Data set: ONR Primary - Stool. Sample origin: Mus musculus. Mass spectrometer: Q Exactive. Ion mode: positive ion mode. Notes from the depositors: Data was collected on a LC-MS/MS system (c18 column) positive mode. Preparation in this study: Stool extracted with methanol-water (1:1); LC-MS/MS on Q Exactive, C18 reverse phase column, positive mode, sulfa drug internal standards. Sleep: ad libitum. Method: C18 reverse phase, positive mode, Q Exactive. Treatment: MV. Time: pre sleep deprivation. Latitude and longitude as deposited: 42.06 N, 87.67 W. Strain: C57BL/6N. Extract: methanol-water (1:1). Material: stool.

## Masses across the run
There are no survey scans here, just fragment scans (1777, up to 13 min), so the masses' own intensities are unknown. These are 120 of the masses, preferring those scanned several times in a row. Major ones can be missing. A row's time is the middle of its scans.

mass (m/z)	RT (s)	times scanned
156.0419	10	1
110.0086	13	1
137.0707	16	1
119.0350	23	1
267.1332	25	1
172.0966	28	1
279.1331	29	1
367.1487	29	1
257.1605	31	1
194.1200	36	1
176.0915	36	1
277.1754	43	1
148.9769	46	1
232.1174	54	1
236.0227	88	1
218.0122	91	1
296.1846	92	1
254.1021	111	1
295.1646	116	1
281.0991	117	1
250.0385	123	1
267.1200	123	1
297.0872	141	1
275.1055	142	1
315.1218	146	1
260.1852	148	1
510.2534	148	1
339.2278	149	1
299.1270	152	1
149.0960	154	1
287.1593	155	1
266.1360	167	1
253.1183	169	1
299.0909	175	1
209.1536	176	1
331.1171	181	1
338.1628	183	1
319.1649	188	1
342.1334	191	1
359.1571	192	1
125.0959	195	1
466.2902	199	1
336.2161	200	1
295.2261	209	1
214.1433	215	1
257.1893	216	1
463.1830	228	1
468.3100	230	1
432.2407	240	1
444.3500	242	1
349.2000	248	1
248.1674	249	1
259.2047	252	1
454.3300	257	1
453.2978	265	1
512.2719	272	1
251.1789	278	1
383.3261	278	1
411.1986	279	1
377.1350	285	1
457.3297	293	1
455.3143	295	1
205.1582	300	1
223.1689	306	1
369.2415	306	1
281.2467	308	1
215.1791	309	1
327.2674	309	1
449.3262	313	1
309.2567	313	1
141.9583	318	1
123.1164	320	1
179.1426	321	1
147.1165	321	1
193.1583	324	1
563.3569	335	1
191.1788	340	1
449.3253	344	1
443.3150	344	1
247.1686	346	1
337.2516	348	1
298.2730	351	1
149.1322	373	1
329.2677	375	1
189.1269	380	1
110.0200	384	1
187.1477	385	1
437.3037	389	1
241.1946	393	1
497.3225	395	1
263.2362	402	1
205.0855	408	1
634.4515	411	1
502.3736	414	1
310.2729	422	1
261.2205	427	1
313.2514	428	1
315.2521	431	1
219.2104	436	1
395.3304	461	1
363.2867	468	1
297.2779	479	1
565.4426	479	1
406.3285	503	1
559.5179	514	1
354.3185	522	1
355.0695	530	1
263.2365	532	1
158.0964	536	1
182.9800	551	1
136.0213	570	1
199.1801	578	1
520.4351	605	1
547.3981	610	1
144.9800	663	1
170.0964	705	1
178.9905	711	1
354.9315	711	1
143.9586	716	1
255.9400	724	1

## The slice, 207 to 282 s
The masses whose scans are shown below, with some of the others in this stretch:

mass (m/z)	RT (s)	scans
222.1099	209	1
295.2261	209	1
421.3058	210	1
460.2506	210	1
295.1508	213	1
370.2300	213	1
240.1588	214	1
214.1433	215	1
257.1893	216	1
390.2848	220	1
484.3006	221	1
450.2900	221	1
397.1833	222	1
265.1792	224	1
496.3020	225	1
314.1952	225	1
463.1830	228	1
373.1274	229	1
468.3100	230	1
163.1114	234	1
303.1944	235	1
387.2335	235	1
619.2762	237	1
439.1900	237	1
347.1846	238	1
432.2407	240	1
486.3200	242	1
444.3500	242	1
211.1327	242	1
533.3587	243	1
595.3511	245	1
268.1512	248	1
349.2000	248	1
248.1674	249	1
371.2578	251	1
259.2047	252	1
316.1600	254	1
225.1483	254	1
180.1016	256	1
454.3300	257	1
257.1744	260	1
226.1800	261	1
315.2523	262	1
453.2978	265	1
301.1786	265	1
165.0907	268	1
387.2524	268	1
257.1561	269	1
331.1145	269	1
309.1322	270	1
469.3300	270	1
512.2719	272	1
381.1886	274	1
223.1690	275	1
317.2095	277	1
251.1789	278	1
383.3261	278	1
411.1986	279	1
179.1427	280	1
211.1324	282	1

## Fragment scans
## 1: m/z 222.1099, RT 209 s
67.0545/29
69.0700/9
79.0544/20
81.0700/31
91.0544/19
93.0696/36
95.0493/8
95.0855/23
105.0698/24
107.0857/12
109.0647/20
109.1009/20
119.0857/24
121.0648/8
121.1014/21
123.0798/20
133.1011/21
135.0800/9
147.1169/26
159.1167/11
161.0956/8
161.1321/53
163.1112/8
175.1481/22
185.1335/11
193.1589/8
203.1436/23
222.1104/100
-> Composition C10H17NNaO3+; not identified further. This ion alone may not settle the call. (p = 0.94).
Peak assignments: 67.0545 C5H7+; 69.0700 C5H9+; 79.0544 C6H7+; 81.0700 C6H9+; 91.0544 C7H7+; 93.0696 C7H9+; 95.0493 C6H7O+; 95.0855 C7H11+; 105.0698 C8H9+; 107.0857 C8H11+; 109.0647 C7H9O+; 109.1009 C8H13+; 119.0857 C9H11+; 121.0648 C8H9O+; 121.1014 C9H13+; 123.0798 C8H11O+ loss of C2H6NNaO2; 133.1011 C10H13+; 135.0800 C9H11O+; 222.1104 precursor

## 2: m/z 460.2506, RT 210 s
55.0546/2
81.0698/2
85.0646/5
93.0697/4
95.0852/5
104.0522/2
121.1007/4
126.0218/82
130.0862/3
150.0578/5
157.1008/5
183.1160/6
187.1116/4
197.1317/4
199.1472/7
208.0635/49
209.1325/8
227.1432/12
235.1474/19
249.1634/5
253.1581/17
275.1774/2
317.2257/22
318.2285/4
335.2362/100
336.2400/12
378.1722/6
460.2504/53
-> Level 3: related to the [M+H-2H2O]+ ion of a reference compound, CC(CCC(=O)NCCS(=O)(=O)O)C1CCC2C3C(O)CC4CC(=O)CCC4(C)C3CC(O)C12C, with -H2O (-18.0106 Da). Ion formula C26H38NO4S+. The link is tentative.
Peak assignments: 126.0218 C2H8NO3S+; 157.1008 C12H13+; 183.1160 C14H15+; 197.1317 C15H17+; 199.1472 C15H19+; 208.0635 C7H14NO4S+; 209.1325 C16H17+; 227.1432 C16H19O+; 235.1474 C18H19+; 249.1634 C19H21+; 253.1581 C18H21O+; 317.2257 C24H29+; 335.2362 C24H31O+; 460.2504 precursor

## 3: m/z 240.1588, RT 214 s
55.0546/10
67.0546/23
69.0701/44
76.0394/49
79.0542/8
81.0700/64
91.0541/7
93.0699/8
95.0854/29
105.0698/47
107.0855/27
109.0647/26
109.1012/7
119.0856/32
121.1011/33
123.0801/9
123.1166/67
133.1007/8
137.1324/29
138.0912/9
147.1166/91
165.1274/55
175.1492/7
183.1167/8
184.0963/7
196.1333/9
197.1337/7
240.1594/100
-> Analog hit: 3-hydroxynonanoyl glycine | CCCCCCC(O)CC(=O)NCC(=O)O | [M+H-H2O]+ | delta +26.0157 | +C2H2. Ion formula C13H22NO3+. The formula is firmer than the structure.
Peak assignments: 55.0546 C4H7+; 67.0546 C5H7+; 69.0701 C5H9+; 76.0394 C2H6NO2+; 79.0542 C6H7+; 81.0700 C6H9+; 93.0699 C7H9+; 95.0854 C7H11+; 105.0698 C8H9+; 107.0855 C8H11+; 109.0647 C7H9O+; 109.1012 C8H13+; 119.0856 C9H11+; 121.1011 C9H13+; 123.0801 C8H11O+; 123.1166 C9H15+; 133.1007 C10H13+; 137.1324 C10H17+; 138.0912 C8H12NO+; 147.1166 C11H15+ loss of C2H7NO3; 165.1274 C11H17O+ loss of C2H5NO2; 196.1333 C11H18NO2+ loss of C2H4O; 240.1594 precursor

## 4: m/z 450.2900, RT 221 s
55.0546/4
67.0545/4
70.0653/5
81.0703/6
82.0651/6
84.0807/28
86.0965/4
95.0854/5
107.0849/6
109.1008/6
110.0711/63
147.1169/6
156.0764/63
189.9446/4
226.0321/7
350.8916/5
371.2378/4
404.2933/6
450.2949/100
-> Fragments with one fitting formula: 156.0764 C6H10N3O2+, 147.1169 C11H15+, 110.0711 C5H8N3+, 109.1008 C8H13+, 107.0849 C8H11+, 95.0854 C7H11+, 86.0965 C5H12N+, 84.0807 C5H10N+, 82.0651 C5H8N+, 81.0703 C6H9+, 70.0653 C4H8N+, 67.0545 C5H7+, 55.0546 C4H7+. Possible markers: 110.0711 (histidine immonium), 84.0807 (lysine or pipecolate immonium). Formula: undetermined. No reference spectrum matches.

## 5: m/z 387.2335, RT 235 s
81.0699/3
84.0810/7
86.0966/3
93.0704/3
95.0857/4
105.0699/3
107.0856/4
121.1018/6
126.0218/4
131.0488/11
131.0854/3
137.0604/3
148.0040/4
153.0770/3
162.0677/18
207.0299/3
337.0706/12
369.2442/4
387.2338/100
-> Fragments with one fitting formula: 153.0770 C6H9N4O+, 131.0854 C10H11+, 107.0856 C8H11+, 105.0699 C8H9+, 95.0857 C7H11+, 93.0704 C7H9+, 86.0966 C5H12N+, 84.0810 C5H10N+, 81.0699 C6H9+. Possible markers: 86.0966 (leucine or isoleucine immonium), 84.0810 (lysine or pipecolate immonium). Formula: undetermined. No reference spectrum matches.

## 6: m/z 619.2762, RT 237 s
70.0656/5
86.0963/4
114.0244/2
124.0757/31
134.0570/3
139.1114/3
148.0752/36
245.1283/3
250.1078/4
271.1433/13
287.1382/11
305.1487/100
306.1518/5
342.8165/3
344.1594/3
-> Fragments with one fitting formula: 124.0757 C7H10NO+, 70.0656 C4H8N+. Formula: undetermined. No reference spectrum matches.

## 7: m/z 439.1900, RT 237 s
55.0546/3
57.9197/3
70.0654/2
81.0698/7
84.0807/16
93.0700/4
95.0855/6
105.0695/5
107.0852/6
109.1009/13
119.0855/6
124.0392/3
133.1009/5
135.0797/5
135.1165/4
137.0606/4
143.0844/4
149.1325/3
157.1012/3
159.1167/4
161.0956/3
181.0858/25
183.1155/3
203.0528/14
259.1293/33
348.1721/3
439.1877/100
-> Fragments with one fitting formula: 159.1167 C12H15+, 157.1012 C12H13+, 149.1325 C11H17+, 135.1165 C10H15+, 133.1009 C10H13+, 124.0392 C6H6NO2+, 119.0855 C9H11+, 109.1009 C8H13+, 107.0852 C8H11+, 105.0695 C8H9+, 95.0855 C7H11+, 93.0700 C7H9+, 84.0807 C5H10N+, 81.0698 C6H9+, 70.0654 C4H8N+, 55.0546 C4H7+. Possible markers: 84.0807 (lysine or pipecolate immonium). Formula: undetermined. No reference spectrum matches.

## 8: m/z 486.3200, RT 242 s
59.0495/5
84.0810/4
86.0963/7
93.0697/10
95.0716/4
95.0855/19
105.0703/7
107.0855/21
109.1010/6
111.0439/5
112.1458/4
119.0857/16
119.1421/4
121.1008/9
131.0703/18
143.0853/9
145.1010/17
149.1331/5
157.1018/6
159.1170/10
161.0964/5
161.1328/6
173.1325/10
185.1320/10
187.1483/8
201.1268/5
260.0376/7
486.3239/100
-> Fragments with one fitting formula: 173.1325 C13H17+, 161.1328 C12H17+, 159.1170 C12H15+, 145.1010 C11H13+, 143.0853 C11H11+, 131.0703 C6H11O3+, 121.1008 C9H13+, 119.0857 C9H11+, 111.0439 C6H7O2+, 109.1010 C8H13+, 107.0855 C8H11+, 105.0703 C8H9+, 95.0855 C7H11+, 93.0697 C7H9+, 86.0963 C5H12N+, 84.0810 C5H10N+, 59.0495 C3H7O+. Possible markers: 86.0963 (leucine or isoleucine immonium), 84.0810 (lysine or pipecolate immonium). Formula: undetermined. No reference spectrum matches.

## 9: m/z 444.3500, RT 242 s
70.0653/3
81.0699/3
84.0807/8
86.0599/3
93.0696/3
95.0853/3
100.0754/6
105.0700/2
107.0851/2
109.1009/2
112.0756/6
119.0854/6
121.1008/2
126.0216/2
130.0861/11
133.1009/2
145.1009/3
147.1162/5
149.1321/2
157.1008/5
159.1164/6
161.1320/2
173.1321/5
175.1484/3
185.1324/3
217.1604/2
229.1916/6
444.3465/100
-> Candidate ion formulas, none certain: C25H50NO3S+ 0.86. If right, neutral C25H49NO3S, [M+H]+. Under C25H50NO3S+: assigned product ions: 185.1324 C14H17+, 175.1484 C13H19+, 173.1321 C13H17+, 161.1320 C12H17+, 159.1164 C12H15+, 157.1008 C12H13+, 149.1321 C11H17+, 147.1162 C11H15+, 145.1009 C11H13+, 133.1009 C10H13+, 130.0861 C6H12NO2+, 126.0216 C2H8NO3S+, 121.1008 C9H13+, 119.0854 C9H11+, 112.0756 C6H10NO+, 109.1009 C8H13+, 107.0851 C8H11+, 105.0700 C8H9+, 100.0754 C5H10NO+, 95.0853 C7H11+, 93.0696 C7H9+, 86.0599 C4H8NO+, 84.0807 C5H10N+, 81.0699 C6H9+, 70.0653 C4H8N+. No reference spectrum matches.

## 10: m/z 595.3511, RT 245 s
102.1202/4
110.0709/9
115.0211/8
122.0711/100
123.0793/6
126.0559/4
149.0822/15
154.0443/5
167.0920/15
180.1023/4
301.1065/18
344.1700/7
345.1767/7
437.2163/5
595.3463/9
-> Fragments with one fitting formula: 122.0711 C6H8N3+, 110.0709 C5H8N3+. Formula: undetermined. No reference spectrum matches.

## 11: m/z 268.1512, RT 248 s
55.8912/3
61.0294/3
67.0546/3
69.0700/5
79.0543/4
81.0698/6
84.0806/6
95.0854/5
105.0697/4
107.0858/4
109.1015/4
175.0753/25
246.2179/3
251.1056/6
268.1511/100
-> Tentative composition C12H23NNaO4+. This ion alone may not settle the call.

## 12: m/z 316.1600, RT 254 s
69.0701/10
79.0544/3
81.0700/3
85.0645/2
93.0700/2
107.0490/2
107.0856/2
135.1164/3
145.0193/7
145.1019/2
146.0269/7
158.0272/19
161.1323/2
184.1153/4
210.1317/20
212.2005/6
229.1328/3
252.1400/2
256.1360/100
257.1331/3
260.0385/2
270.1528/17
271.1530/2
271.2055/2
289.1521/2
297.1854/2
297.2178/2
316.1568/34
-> Tentative composition C15H26NO4S+. (p = 0.76).
Peak assignments: 69.0701 C5H9+; 146.0269 C5H8NO2S+; 158.0272 C6H8NO2S+; 210.1317 C12H20NS+; 212.2005 C13H26NO+; 256.1360 C13H22NO2S+ loss of C2H4O2; 270.1528 C14H24NO2S+ loss of CH2O2; 316.1568 precursor

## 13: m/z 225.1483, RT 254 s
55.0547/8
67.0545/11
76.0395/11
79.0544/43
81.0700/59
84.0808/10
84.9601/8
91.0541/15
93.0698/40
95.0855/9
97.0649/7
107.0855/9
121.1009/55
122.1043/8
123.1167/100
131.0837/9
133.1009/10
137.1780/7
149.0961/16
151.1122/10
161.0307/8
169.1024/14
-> Fragments with one fitting formula: 151.1122 C10H15O+, 149.0961 C10H13O+, 133.1009 C10H13+, 123.1167 C9H15+, 121.1009 C9H13+, 107.0855 C8H11+, 97.0649 C6H9O+, 95.0855 C7H11+, 93.0698 C7H9+, 91.0541 C7H7+, 81.0700 C6H9+, 79.0544 C6H7+, 67.0545 C5H7+, 55.0547 C4H7+. Formula: undetermined. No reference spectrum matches.

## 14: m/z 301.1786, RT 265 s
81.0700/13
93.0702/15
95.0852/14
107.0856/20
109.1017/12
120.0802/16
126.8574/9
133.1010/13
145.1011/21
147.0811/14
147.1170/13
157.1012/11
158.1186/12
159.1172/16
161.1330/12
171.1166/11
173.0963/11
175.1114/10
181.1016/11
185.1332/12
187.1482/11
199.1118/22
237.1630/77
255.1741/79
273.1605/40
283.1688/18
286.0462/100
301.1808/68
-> Neutral losses: H2O to 283.1688, CH2O2 to 255.1741, CH2O2 + H2O to 237.1630. Fragments with one fitting formula: 171.1166 C13H15+, 161.1330 C12H17+, 159.1172 C12H15+, 157.1012 C12H13+, 147.1170 C11H15+, 145.1011 C11H13+, 133.1010 C10H13+, 120.0802 C8H10N+, 109.1017 C8H13+, 107.0856 C8H11+, 95.0852 C7H11+, 93.0702 C7H9+, 81.0700 C6H9+. Possible markers: 120.0802 (phenylalanine immonium). Formula: undetermined. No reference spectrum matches.

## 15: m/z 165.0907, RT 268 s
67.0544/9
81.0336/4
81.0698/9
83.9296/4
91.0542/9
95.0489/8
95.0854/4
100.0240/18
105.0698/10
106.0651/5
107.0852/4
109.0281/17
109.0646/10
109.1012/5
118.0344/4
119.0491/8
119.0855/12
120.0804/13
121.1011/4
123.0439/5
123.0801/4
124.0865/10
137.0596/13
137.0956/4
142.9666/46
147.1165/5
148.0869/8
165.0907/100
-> Neutral losses: C2H4 to 137.0596, CH2O2 to 119.0855, C4H8 to 109.0281, C2H4O2 to 105.0698. Fragments with one fitting formula: 148.0869 C8H10N3+, 124.0865 C6H10N3+, 123.0801 C8H11O+, 123.0439 C7H7O2+, 121.1011 C9H13+, 120.0804 C8H10N+, 119.0855 C9H11+, 109.1012 C8H13+, 109.0646 C7H9O+, 109.0281 C6H5O2+, 107.0852 C8H11+, 106.0651 C7H8N+, 105.0698 C8H9+, 95.0854 C7H11+, 95.0489 C6H7O+, 91.0542 C7H7+, 81.0698 C6H9+, 81.0336 C5H5O+, 67.0544 C5H7+. Possible markers: 120.0804 (phenylalanine immonium), 91.0542 (benzyl or tropylium). Formula: undetermined. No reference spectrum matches.

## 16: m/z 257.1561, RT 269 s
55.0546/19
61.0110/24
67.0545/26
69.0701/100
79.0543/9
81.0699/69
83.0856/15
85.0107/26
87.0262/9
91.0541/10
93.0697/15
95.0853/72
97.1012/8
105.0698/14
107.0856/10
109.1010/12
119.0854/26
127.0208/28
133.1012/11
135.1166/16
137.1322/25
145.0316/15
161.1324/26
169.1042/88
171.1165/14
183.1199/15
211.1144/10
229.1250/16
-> Tentative composition C14H25O2S+. (p = 0.72).
Peak assignments: 55.0546 C4H7+; 61.0110 C2H5S+; 67.0545 C5H7+; 69.0701 C5H9+; 79.0543 C6H7+; 81.0699 C6H9+; 83.0856 C6H11+; 85.0107 C4H5S+; 87.0262 C4H7S+; 91.0541 C7H7+; 93.0697 C7H9+; 95.0853 C7H11+; 97.1012 C7H13+; 105.0698 C8H9+; 107.0856 C8H11+; 109.1010 C8H13+; 119.0854 C9H11+; 127.0208 C6H7OS+; 133.1012 C10H13+; 135.1166 C10H15+; 137.1322 C10H17+; 145.0316 C6H9O2S+; 161.1324 C12H17+; 169.1042 C10H17S+ loss of C4H8O2; 171.1165 C13H15+; 183.1199 C11H19S+ loss of C3H6O2; 211.1144 C12H19OS+ loss of C2H6O; 229.1250 C12H21O2S+ loss of C2H4

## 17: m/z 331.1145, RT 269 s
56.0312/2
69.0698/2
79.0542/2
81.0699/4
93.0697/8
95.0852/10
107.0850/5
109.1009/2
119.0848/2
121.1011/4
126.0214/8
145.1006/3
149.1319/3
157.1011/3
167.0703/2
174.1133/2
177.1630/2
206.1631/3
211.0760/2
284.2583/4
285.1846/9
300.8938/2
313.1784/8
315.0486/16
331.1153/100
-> Tentative composition C16H20NaO6+. This ion alone may not settle the call.

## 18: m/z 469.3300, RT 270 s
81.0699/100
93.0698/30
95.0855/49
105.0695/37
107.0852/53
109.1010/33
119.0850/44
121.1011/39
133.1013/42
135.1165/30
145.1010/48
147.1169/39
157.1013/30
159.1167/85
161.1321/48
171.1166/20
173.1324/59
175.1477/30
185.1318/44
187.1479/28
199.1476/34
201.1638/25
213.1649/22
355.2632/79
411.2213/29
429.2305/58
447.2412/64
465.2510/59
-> Fragments with one fitting formula: 173.1324 C13H17+, 171.1166 C13H15+, 161.1321 C12H17+, 159.1167 C12H15+, 157.1013 C12H13+, 147.1169 C11H15+, 145.1010 C11H13+, 135.1165 C10H15+, 133.1013 C10H13+, 121.1011 C9H13+, 119.0850 C9H11+, 109.1010 C8H13+, 107.0852 C8H11+, 105.0695 C8H9+, 95.0855 C7H11+, 93.0698 C7H9+, 81.0699 C6H9+. Formula: undetermined. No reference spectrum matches.

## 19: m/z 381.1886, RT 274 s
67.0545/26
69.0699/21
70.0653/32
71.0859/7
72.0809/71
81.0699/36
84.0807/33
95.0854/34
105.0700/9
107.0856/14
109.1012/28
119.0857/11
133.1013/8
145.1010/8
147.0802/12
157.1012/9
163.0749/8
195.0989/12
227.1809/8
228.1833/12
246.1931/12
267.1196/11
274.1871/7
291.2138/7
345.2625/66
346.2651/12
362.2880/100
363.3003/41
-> Fragments with one fitting formula: 157.1012 C12H13+, 145.1010 C11H13+, 133.1013 C10H13+, 119.0857 C9H11+, 109.1012 C8H13+, 107.0856 C8H11+, 105.0700 C8H9+, 95.0854 C7H11+, 84.0807 C5H10N+, 81.0699 C6H9+, 72.0809 C4H10N+, 71.0859 C5H11+, 70.0653 C4H8N+, 69.0699 C5H9+, 67.0545 C5H7+. Possible markers: 84.0807 (lysine or pipecolate immonium), 70.0653 (proline immonium). Formula: undetermined. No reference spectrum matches.

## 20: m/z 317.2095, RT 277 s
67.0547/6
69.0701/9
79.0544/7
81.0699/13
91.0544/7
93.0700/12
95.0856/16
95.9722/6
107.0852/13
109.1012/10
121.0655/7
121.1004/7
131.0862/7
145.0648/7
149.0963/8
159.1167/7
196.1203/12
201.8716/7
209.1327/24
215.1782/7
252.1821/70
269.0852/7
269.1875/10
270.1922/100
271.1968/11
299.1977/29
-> Composition C20H29O3+; not identified further. This scan alone may not settle the call. Much of the strong signal is not assigned to this ion.

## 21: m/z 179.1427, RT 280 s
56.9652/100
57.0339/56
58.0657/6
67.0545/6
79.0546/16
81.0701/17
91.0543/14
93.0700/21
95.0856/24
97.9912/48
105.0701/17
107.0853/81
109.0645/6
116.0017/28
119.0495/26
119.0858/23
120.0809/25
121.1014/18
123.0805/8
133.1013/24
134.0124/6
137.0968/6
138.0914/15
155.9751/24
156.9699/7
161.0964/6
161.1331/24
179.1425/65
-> Neutral losses: H2O to 161.1331, C2H6O to 133.1013. Fragments with one fitting formula: 133.1013 C10H13+, 123.0805 C8H11O+, 121.1014 C9H13+, 120.0809 C8H10N+, 119.0858 C9H11+, 109.0645 C7H9O+, 107.0853 C8H11+, 105.0701 C8H9+, 95.0856 C7H11+, 93.0700 C7H9+, 91.0543 C7H7+, 81.0701 C6H9+, 79.0546 C6H7+, 67.0545 C5H7+, 57.0339 C3H5O+. Possible markers: 120.0809 (phenylalanine immonium). Formula: undetermined. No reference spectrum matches.

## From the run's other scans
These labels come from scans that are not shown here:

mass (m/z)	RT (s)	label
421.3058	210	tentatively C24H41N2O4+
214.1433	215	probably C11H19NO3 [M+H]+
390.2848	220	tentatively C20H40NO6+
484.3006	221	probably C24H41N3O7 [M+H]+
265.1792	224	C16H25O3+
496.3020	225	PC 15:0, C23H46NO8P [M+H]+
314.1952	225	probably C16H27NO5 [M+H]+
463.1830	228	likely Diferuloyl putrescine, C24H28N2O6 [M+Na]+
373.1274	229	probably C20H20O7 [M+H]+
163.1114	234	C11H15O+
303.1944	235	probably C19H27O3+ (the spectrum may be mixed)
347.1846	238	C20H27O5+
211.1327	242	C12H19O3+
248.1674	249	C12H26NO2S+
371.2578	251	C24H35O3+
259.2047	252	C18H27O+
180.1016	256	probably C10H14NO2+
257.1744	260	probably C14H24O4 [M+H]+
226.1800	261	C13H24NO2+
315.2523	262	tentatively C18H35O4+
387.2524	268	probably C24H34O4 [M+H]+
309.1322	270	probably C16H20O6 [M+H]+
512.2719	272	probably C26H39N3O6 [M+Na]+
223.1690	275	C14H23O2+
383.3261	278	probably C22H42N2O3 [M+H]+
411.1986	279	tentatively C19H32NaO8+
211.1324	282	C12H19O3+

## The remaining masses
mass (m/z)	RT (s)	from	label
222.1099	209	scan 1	probably C10H17NNaO3+
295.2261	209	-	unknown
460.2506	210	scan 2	C26H38NO4S+
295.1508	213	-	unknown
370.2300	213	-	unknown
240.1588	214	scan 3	C13H22NO3+
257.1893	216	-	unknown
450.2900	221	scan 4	unknown
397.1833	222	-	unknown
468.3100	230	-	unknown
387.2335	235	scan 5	unknown
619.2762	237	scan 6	unknown
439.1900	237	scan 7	unknown
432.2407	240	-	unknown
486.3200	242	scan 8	unknown
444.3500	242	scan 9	unknown
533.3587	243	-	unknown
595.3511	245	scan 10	unknown
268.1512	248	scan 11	tentatively C12H23NNaO4+
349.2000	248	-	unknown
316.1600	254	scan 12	tentatively C15H26NO4S+
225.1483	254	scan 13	unknown
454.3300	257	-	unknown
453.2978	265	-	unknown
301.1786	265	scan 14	unknown
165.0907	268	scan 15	unknown
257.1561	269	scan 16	tentatively C14H25O2S+
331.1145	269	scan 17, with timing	probably [M+Na]+ of the molecule that gives 309.1322 (C16H20O6)
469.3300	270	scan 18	unknown
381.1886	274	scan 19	unknown
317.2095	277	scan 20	probably C20H29O3+ (the spectrum may be mixed)
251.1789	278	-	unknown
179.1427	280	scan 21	unknown

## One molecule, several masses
- At 270 s, 2 masses probably come from one molecule, C16H20O6: 309.1322 [M+H]+ and 331.1145 [M+Na]+.